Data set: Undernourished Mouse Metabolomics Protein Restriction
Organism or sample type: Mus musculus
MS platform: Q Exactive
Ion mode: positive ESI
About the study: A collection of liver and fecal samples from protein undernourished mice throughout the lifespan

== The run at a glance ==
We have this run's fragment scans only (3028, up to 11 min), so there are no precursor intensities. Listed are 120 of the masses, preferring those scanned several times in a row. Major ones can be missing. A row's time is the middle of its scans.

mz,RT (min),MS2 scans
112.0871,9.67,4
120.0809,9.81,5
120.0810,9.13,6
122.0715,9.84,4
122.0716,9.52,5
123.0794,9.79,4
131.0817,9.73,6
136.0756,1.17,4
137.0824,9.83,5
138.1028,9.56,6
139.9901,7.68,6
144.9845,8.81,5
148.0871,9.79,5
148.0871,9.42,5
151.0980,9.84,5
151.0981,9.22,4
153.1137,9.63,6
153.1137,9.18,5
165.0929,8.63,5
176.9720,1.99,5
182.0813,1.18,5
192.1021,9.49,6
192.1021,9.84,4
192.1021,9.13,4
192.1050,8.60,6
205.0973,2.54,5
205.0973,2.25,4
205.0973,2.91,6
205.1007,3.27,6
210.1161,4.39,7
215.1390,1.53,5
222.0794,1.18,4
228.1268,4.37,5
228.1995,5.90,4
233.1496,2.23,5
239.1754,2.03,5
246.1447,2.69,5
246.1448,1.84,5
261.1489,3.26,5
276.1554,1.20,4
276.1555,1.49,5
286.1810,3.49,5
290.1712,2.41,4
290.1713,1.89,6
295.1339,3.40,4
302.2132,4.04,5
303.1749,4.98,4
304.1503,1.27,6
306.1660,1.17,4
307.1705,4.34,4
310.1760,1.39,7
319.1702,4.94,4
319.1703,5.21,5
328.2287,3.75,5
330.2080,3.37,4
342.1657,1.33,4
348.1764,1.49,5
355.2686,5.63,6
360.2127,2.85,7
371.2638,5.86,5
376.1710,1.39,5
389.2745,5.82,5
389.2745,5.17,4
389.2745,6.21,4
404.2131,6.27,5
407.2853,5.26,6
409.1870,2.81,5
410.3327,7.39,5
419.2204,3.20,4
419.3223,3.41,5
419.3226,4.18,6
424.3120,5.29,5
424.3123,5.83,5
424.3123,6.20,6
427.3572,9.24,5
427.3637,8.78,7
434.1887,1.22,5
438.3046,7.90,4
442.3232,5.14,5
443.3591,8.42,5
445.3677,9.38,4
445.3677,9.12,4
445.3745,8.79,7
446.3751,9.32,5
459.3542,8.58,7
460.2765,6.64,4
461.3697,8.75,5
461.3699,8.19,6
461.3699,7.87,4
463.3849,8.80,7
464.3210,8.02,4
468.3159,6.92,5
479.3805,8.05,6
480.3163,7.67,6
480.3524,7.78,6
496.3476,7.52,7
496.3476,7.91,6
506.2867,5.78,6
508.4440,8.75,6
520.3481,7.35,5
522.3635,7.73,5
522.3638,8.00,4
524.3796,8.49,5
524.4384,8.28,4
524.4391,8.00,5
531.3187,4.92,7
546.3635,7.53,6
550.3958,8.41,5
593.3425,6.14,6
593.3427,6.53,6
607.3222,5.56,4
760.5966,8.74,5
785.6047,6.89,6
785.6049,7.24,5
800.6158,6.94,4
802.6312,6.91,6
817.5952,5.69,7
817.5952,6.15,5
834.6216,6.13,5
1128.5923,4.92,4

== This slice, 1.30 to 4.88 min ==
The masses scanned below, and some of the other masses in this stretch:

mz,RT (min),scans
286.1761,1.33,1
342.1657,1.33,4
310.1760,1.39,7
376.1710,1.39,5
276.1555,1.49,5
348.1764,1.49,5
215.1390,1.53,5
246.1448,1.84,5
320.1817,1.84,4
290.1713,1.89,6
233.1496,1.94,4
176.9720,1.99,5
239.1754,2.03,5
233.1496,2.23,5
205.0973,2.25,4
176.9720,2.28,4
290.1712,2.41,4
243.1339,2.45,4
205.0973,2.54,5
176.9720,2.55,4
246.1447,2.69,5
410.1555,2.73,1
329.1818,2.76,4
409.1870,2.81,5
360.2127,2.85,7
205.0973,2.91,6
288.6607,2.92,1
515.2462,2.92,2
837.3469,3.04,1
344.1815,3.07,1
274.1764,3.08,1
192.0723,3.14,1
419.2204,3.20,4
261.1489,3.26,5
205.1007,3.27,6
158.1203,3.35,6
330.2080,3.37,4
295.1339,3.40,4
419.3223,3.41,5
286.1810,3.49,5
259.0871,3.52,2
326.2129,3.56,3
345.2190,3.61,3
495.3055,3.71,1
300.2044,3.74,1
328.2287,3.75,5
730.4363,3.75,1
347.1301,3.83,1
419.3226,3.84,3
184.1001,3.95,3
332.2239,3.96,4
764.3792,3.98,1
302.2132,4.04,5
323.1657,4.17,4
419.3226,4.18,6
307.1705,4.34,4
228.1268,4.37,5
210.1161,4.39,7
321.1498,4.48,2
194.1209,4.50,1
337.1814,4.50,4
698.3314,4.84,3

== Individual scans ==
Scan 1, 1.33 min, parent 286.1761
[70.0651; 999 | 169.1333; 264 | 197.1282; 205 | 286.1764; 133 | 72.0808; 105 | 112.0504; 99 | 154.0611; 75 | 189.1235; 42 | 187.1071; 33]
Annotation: Tentatively Pro-Val-Ala, CC(NC(=O)C(NC(=O)C1CCCN1)C(C)C)C(=O)O or a related isomer (C13H23N3O4, [M+H]+). Confidence 0.68.
Fragment ions: 70.0651 C4H8N+ | 72.0808 C4H10N+ | 112.0504 C4H6N3O+ | 154.0611 C6H8N3O2+ | 169.1333 C9H17N2O+ | 189.1235 C8H17N2O3+ loss of C5H7NO | 197.1282 C10H17N2O2+ loss of C3H7NO2 | 286.1764 C13H24N3O4+ precursor

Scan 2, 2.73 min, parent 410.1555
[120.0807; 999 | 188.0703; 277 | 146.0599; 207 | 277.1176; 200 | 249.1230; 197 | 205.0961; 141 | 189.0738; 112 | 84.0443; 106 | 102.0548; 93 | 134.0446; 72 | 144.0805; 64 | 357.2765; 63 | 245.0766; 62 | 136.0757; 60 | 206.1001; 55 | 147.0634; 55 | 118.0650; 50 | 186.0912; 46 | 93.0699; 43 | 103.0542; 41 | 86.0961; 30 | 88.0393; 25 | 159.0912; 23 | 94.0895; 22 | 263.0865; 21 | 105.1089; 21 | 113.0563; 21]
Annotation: Tentatively Phe-Glu-Asp, NC(Cc1ccccc1)C(=O)NC(CCC(=O)O)C(=O)NC(CC(=O)O)C(=O)O or a related isomer (C18H23N3O8, [M+H]+). Confidence 0.67. Class: Polypeptides.
Fragment ions: 84.0443 C4H6NO+ | 93.0699 C7H9+ | 102.0548 C4H8NO2+ | 103.0542 C8H7+ | 118.0650 C8H8N+ | 120.0807 C8H10N+ | 134.0446 C4H8NO4+ | 136.0757 C8H10NO+ | 144.0805 C10H10N+ | 146.0599 C9H8NO+ | 186.0912 C12H12NO+ | 188.0703 C11H10NO2+ | 205.0961 C11H13N2O2+ | 245.0766 C9H13N2O6+ | 249.1230 C13H17N2O3+ | 277.1176 C14H17N2O4+

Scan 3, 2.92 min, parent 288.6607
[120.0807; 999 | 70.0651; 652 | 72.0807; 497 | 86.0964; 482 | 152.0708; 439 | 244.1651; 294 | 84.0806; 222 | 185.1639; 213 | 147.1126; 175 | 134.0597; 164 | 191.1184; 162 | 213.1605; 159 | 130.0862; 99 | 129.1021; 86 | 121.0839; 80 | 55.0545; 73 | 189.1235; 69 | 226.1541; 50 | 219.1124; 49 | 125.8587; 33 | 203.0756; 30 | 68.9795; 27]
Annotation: Fragments with one fitting formula: 86.0964 C5H12N+, 84.0806 C5H10N+, 72.0807 C4H10N+, 70.0651 C4H8N+, 55.0545 C4H7+. Possible markers: 86.0964 (leucine or isoleucine immonium), 84.0806 (lysine or pipecolate immonium), 70.0651 (proline immonium). No formula scored well. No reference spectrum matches.

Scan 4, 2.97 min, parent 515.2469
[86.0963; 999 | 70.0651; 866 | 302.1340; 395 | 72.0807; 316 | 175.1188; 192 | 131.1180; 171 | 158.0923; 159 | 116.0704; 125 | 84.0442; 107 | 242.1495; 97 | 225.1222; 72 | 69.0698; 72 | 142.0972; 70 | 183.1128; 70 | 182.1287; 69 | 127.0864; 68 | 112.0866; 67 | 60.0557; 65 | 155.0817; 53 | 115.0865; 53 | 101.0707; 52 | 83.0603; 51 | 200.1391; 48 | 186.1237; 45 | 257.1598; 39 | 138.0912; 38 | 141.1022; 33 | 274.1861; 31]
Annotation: Likely formula C21H34N6O9 ([M+H]+, ion C21H35N6O9+). A better scan would help confirm this. Confidence 0.87.
Possible structures for C21H34N6O9 [M+H]+ (probability): CC(C)C(NC(=O)C(N)CC(N)=O)C(=O)N1CCCC1C(=O)NCC(=O)NC(CCC(=O)O)C(=O)O (in silico): 17% | other: 83%
Fragment ions: 69.0698 C5H9+ | 70.0651 C4H8N+ | 72.0807 C4H10N+ | 83.0603 C4H7N2+ | 84.0442 C4H6NO+ | 86.0963 C5H12N+ | 101.0707 C4H9N2O+ | 112.0866 C5H10N3+ | 115.0865 C5H11N2O+ | 116.0704 C5H10NO2+ | 127.0864 C6H11N2O+ | 131.1180 C6H15N2O+ | 142.0972 C6H12N3O+ | 155.0817 C7H11N2O2+ | 158.0923 C6H12N3O2+ | 175.1188 C6H15N4O2+ | 182.1287 C9H16N3O+ | 183.1128 C9H15N2O2+ | 186.1237 C8H16N3O2+ | 200.1391 C9H18N3O2+ | 242.1495 C11H20N3O3+ | 302.1340 C12H20N3O6+

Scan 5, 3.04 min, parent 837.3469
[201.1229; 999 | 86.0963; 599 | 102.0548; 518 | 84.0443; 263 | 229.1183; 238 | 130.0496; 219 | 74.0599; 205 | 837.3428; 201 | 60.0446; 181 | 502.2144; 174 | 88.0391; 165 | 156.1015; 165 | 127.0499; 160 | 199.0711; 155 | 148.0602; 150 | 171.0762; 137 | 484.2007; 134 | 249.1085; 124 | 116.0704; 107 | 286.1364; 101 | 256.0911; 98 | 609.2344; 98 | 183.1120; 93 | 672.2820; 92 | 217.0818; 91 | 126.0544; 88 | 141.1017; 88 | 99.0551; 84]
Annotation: Fragments with one fitting formula: 171.0762 C7H11N2O3+, 156.1015 C8H14NO2+, 148.0602 C5H10NO4+, 130.0496 C5H8NO3+, 127.0499 C5H7N2O2+, 126.0544 C6H8NO2+, 116.0704 C5H10NO2+, 102.0548 C4H8NO2+, 99.0551 C4H7N2O+, 88.0391 C3H6NO2+, 86.0963 C5H12N+, 84.0443 C4H6NO+, 74.0599 C3H8NO+, 60.0446 C2H6NO+. Possible markers: 86.0963 (leucine or isoleucine immonium), 84.0443 (glutamate or glutamine fragment). No formula scored well. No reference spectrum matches.

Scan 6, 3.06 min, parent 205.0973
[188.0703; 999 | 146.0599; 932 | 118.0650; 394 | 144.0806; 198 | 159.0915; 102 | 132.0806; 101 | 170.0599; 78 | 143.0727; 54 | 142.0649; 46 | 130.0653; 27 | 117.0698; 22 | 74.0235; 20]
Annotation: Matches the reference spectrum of Tryptophan. Formula C11H12N2O2, ion [M+H]+, structure c1ccc2c(CC(N)C(=O)O)c[nH]c2c1.
Fragment ions: 74.0235 C2H4NO2+ | 117.0698 C9H9+ loss of C2H4N2O2 | 118.0650 C8H8N+ loss of C3H5NO2 | 130.0653 C9H8N+ indolylmethyl (quinolinium) | 132.0806 C9H10N+ loss of C2H3NO2 | 142.0649 C10H8N+ loss of CH5NO2 | 144.0806 C10H10N+ loss of CH3NO2 | 146.0599 C9H8NO+ loss of C2H5NO | 159.0915 C10H11N2+ tryptophan immonium | 170.0599 C11H8NO+ loss of H2O + NH3 | 188.0703 C11H10NO2+ loss of NH3

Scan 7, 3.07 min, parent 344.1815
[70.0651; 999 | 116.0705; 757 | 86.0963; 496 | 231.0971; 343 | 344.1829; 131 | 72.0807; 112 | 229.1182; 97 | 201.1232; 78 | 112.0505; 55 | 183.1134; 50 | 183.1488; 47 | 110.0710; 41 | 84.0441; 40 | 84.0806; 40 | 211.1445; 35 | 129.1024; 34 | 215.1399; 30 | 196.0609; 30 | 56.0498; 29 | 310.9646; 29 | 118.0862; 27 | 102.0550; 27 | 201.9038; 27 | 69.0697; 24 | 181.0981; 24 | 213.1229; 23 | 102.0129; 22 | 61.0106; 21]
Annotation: Likely formula C15H25N3O6 ([M+H]+, ion C15H26N3O6+). Confidence 1.00.
Possible structures for C15H25N3O6 [M+H]+ (probability): Ile-Asp-Pro, CCC(C)C(N)C(=O)NC(CC(=O)O)C(=O)N1CCCC1C(=O)O: 49% | Leu-Asp-Pro, CC(C)CC(N)C(=O)NC(CC(=O)O)C(=O)N1CCCC1C(=O)O: 11% | other: 40%
Fragment ions: 70.0651 C4H8N+ | 72.0807 C4H10N+ | 84.0441 C4H6NO+ | 86.0963 C5H12N+ | 110.0710 C5H8N3+ | 112.0505 C4H6N3O+ | 116.0705 C5H10NO2+ | 183.1134 C9H15N2O2+ | 183.1488 C10H19N2O+ | 201.1232 C9H17N2O3+ | 229.1182 C10H17N2O4+ | 231.0971 C9H15N2O5+ | 344.1829 C15H26N3O6+ precursor

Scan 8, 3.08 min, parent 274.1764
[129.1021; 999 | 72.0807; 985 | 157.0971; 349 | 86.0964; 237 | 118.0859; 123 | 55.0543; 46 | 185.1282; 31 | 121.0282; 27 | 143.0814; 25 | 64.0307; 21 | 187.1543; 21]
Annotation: Likely formula C12H23N3O4 ([M+H]+, ion C12H24N3O4+). Confidence 0.98.
Possible structures for C12H23N3O4 [M+H]+ (probability): Gly-Val-Val, CC(C)C(NC(=O)C(NC(=O)CN)C(C)C)C(=O)O: 45% | Val-Gly-Val, CC(C)C(N)C(=O)NCC(=O)NC(C(=O)O)C(C)C: 5% | other: 50%
Fragment ions: 55.0543 C4H7+ | 72.0807 C4H10N+ | 86.0964 C5H12N+ | 118.0859 C5H12NO2+ | 129.1021 C6H13N2O+ | 157.0971 C7H13N2O2+

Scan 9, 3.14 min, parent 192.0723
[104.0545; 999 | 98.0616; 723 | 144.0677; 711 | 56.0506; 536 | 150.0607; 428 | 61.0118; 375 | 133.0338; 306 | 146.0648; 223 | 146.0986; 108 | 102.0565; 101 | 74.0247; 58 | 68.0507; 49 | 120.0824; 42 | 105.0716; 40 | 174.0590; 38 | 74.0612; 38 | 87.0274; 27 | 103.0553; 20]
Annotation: Neutral losses: C2H2O to 150.0607, CH4S to 144.0677. No formula scored well. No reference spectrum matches.

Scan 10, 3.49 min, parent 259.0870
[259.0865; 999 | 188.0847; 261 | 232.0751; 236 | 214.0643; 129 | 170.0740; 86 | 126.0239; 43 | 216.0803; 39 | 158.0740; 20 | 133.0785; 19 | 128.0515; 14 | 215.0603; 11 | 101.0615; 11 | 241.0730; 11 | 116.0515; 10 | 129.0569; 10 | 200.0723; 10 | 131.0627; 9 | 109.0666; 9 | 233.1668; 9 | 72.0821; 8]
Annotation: Neutral losses: HCN to 232.0751, HNCO to 216.0803, CH3NO to 214.0643. No formula scored well. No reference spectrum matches.

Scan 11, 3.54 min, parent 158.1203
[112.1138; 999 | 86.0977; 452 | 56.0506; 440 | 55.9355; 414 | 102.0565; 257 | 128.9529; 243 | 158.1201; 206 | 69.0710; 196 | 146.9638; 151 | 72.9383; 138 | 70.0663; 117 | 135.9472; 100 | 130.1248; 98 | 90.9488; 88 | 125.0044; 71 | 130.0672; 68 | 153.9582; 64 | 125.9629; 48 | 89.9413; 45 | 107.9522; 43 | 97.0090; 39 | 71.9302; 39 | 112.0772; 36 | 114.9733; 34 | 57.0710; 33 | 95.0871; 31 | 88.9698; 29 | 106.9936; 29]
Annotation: Neutral losses: CH2O2 to 112.1138, C4H8 to 102.0565. No formula scored well. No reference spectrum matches.

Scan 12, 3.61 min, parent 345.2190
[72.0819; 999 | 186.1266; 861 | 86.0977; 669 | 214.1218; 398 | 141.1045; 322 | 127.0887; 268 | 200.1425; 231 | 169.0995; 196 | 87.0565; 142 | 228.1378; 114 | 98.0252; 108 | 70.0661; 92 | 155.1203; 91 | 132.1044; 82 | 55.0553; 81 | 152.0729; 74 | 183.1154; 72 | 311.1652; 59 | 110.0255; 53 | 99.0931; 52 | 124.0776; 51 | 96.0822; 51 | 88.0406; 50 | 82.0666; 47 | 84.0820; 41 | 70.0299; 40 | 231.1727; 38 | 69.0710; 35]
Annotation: Ion formula probably C20H29N2O3+. A better scan would help confirm this.

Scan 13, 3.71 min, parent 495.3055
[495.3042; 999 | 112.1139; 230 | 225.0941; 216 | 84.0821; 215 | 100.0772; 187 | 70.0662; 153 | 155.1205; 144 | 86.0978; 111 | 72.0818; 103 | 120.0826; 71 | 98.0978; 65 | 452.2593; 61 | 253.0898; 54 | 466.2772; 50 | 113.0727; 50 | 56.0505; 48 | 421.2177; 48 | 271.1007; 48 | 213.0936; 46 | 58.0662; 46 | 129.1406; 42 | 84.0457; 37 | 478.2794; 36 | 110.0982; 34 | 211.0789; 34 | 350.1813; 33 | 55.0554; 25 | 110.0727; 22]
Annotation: Neutral losses: NH3 to 478.2794. No formula scored well. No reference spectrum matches.

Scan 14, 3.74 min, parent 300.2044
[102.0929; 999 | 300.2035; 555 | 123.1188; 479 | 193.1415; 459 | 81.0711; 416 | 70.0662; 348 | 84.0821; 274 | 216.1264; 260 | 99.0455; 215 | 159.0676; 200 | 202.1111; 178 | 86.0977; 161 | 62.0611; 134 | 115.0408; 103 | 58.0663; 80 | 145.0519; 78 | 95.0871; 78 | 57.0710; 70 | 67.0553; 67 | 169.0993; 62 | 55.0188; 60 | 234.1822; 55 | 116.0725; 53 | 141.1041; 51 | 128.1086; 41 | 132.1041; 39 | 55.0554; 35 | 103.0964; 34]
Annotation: Ion formula probably C13H26N5O3+. The call may need more than this one scan.

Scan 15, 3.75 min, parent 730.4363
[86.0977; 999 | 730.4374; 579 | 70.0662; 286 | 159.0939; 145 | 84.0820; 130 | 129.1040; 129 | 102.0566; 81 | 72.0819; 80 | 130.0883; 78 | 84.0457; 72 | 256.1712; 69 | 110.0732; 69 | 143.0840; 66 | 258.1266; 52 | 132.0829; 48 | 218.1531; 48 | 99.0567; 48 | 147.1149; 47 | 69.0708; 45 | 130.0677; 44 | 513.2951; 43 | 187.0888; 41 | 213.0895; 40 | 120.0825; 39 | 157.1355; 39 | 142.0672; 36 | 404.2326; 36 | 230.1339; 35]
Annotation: Ion formula probably C34H56N11O7+.

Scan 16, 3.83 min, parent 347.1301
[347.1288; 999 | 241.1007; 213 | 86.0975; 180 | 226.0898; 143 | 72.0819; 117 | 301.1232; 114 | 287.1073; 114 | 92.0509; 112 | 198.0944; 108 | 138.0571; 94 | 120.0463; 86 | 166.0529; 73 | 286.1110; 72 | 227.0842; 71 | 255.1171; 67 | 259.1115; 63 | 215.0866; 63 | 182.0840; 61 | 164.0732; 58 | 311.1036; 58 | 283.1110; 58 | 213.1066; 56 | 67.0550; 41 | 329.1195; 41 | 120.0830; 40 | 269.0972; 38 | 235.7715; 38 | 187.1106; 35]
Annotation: Neutral losses: H2O to 329.1195, CH2O2 to 301.1232, C5H8O4 to 215.0866. No formula scored well. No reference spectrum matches.

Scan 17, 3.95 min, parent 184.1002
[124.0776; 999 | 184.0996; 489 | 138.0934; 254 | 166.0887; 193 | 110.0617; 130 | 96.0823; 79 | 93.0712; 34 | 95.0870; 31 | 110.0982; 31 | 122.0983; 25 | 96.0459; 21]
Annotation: Neutral losses: H2O to 166.0887, CH2O2 to 138.0934. No formula scored well. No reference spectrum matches.

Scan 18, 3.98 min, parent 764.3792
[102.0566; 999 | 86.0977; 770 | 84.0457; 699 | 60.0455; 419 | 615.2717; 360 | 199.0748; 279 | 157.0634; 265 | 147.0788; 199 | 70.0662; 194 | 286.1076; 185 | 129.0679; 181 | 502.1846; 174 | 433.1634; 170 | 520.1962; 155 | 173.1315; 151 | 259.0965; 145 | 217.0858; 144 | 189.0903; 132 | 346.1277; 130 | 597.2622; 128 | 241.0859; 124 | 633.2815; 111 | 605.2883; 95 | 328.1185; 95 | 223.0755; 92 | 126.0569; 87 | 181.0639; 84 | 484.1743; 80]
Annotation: Ion formula probably C33H55N7NaO12+. Another ion of the same compound would help confirm this.

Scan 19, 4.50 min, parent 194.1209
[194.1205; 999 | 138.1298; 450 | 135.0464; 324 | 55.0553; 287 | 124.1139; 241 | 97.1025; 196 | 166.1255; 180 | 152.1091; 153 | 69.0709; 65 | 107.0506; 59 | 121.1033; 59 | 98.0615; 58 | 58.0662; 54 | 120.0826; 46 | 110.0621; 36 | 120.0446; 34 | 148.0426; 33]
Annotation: Neutral losses: CO to 166.1255, C2H2O to 152.1091, C3H9N to 135.0464. No formula scored well. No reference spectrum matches.

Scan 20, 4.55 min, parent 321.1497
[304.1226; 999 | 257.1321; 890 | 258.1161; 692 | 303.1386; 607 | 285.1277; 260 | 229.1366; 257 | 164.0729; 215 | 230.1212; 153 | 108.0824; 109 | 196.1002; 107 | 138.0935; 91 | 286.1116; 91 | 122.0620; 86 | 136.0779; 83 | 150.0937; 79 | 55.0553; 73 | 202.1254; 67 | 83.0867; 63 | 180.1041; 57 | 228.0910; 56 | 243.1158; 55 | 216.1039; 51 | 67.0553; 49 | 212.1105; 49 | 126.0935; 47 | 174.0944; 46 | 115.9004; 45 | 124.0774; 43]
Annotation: Neutral losses: NH3 to 304.1226, H2O to 303.1386, 2 H2O to 285.1277. No formula scored well. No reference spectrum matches.

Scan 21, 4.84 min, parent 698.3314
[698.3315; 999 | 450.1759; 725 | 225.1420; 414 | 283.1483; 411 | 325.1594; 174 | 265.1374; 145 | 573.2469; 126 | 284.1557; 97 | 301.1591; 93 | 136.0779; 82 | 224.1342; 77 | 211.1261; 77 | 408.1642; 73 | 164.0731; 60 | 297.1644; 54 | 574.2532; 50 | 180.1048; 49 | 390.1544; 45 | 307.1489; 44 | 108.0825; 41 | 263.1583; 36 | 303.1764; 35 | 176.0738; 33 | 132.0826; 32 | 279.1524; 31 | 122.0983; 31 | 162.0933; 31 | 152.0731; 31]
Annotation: Ranked ion formulas (unconfirmed): C33H52N3O11S+ 0.12. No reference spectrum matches.

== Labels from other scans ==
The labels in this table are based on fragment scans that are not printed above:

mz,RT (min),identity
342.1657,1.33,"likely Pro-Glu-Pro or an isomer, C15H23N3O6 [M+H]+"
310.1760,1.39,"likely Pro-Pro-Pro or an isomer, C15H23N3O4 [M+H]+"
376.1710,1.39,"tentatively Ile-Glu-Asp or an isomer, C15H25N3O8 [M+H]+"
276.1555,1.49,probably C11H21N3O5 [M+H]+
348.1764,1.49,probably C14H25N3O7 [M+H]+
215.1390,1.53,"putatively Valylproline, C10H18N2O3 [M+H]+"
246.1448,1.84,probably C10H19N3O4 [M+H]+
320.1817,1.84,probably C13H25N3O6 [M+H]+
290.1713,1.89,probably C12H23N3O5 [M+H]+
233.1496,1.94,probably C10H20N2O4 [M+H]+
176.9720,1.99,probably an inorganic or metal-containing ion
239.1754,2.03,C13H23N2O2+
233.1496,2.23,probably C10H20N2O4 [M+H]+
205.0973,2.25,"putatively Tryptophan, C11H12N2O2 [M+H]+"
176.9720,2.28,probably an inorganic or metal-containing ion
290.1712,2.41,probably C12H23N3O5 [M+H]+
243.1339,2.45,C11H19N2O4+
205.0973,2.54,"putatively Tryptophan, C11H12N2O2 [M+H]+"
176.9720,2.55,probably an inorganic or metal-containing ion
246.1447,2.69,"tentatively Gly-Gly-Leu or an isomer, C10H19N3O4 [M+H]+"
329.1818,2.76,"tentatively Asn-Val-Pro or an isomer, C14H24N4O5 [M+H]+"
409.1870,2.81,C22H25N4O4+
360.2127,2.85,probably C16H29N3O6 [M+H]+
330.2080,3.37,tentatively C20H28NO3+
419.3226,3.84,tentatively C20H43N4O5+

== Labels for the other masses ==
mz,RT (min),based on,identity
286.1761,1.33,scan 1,"tentatively Pro-Val-Ala or an isomer, C13H23N3O4 [M+H]+"
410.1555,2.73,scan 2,"tentatively Phe-Glu-Asp or an isomer, C18H23N3O8 [M+H]+"
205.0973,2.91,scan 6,"putatively Tryptophan, C11H12N2O2 [M+H]+"
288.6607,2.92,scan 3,unlabelled
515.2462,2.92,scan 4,probably C21H34N6O9 [M+H]+
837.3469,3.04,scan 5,unlabelled
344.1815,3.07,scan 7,probably C15H25N3O6 [M+H]+
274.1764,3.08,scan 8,probably C12H23N3O4 [M+H]+
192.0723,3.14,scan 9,unlabelled
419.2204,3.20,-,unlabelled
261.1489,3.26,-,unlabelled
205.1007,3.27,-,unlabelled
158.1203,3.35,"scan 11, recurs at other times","unlabelled (perhaps background, or a peak's tail)"
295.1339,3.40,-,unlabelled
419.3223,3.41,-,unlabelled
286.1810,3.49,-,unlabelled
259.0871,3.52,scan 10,unlabelled
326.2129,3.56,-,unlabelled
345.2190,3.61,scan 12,tentatively C20H29N2O3+
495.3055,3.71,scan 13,unlabelled
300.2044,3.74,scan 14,tentatively C13H26N5O3+
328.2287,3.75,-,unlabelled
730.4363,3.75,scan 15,tentatively C34H56N11O7+
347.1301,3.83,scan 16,unlabelled
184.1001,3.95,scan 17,unlabelled
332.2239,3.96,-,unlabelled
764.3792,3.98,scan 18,tentatively C33H55N7NaO12+
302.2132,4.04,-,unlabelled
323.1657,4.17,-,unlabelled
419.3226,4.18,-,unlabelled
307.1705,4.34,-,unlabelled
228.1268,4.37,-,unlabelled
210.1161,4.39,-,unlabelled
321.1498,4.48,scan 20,unlabelled
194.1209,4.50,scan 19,unlabelled
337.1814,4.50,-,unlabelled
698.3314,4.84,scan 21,unlabelled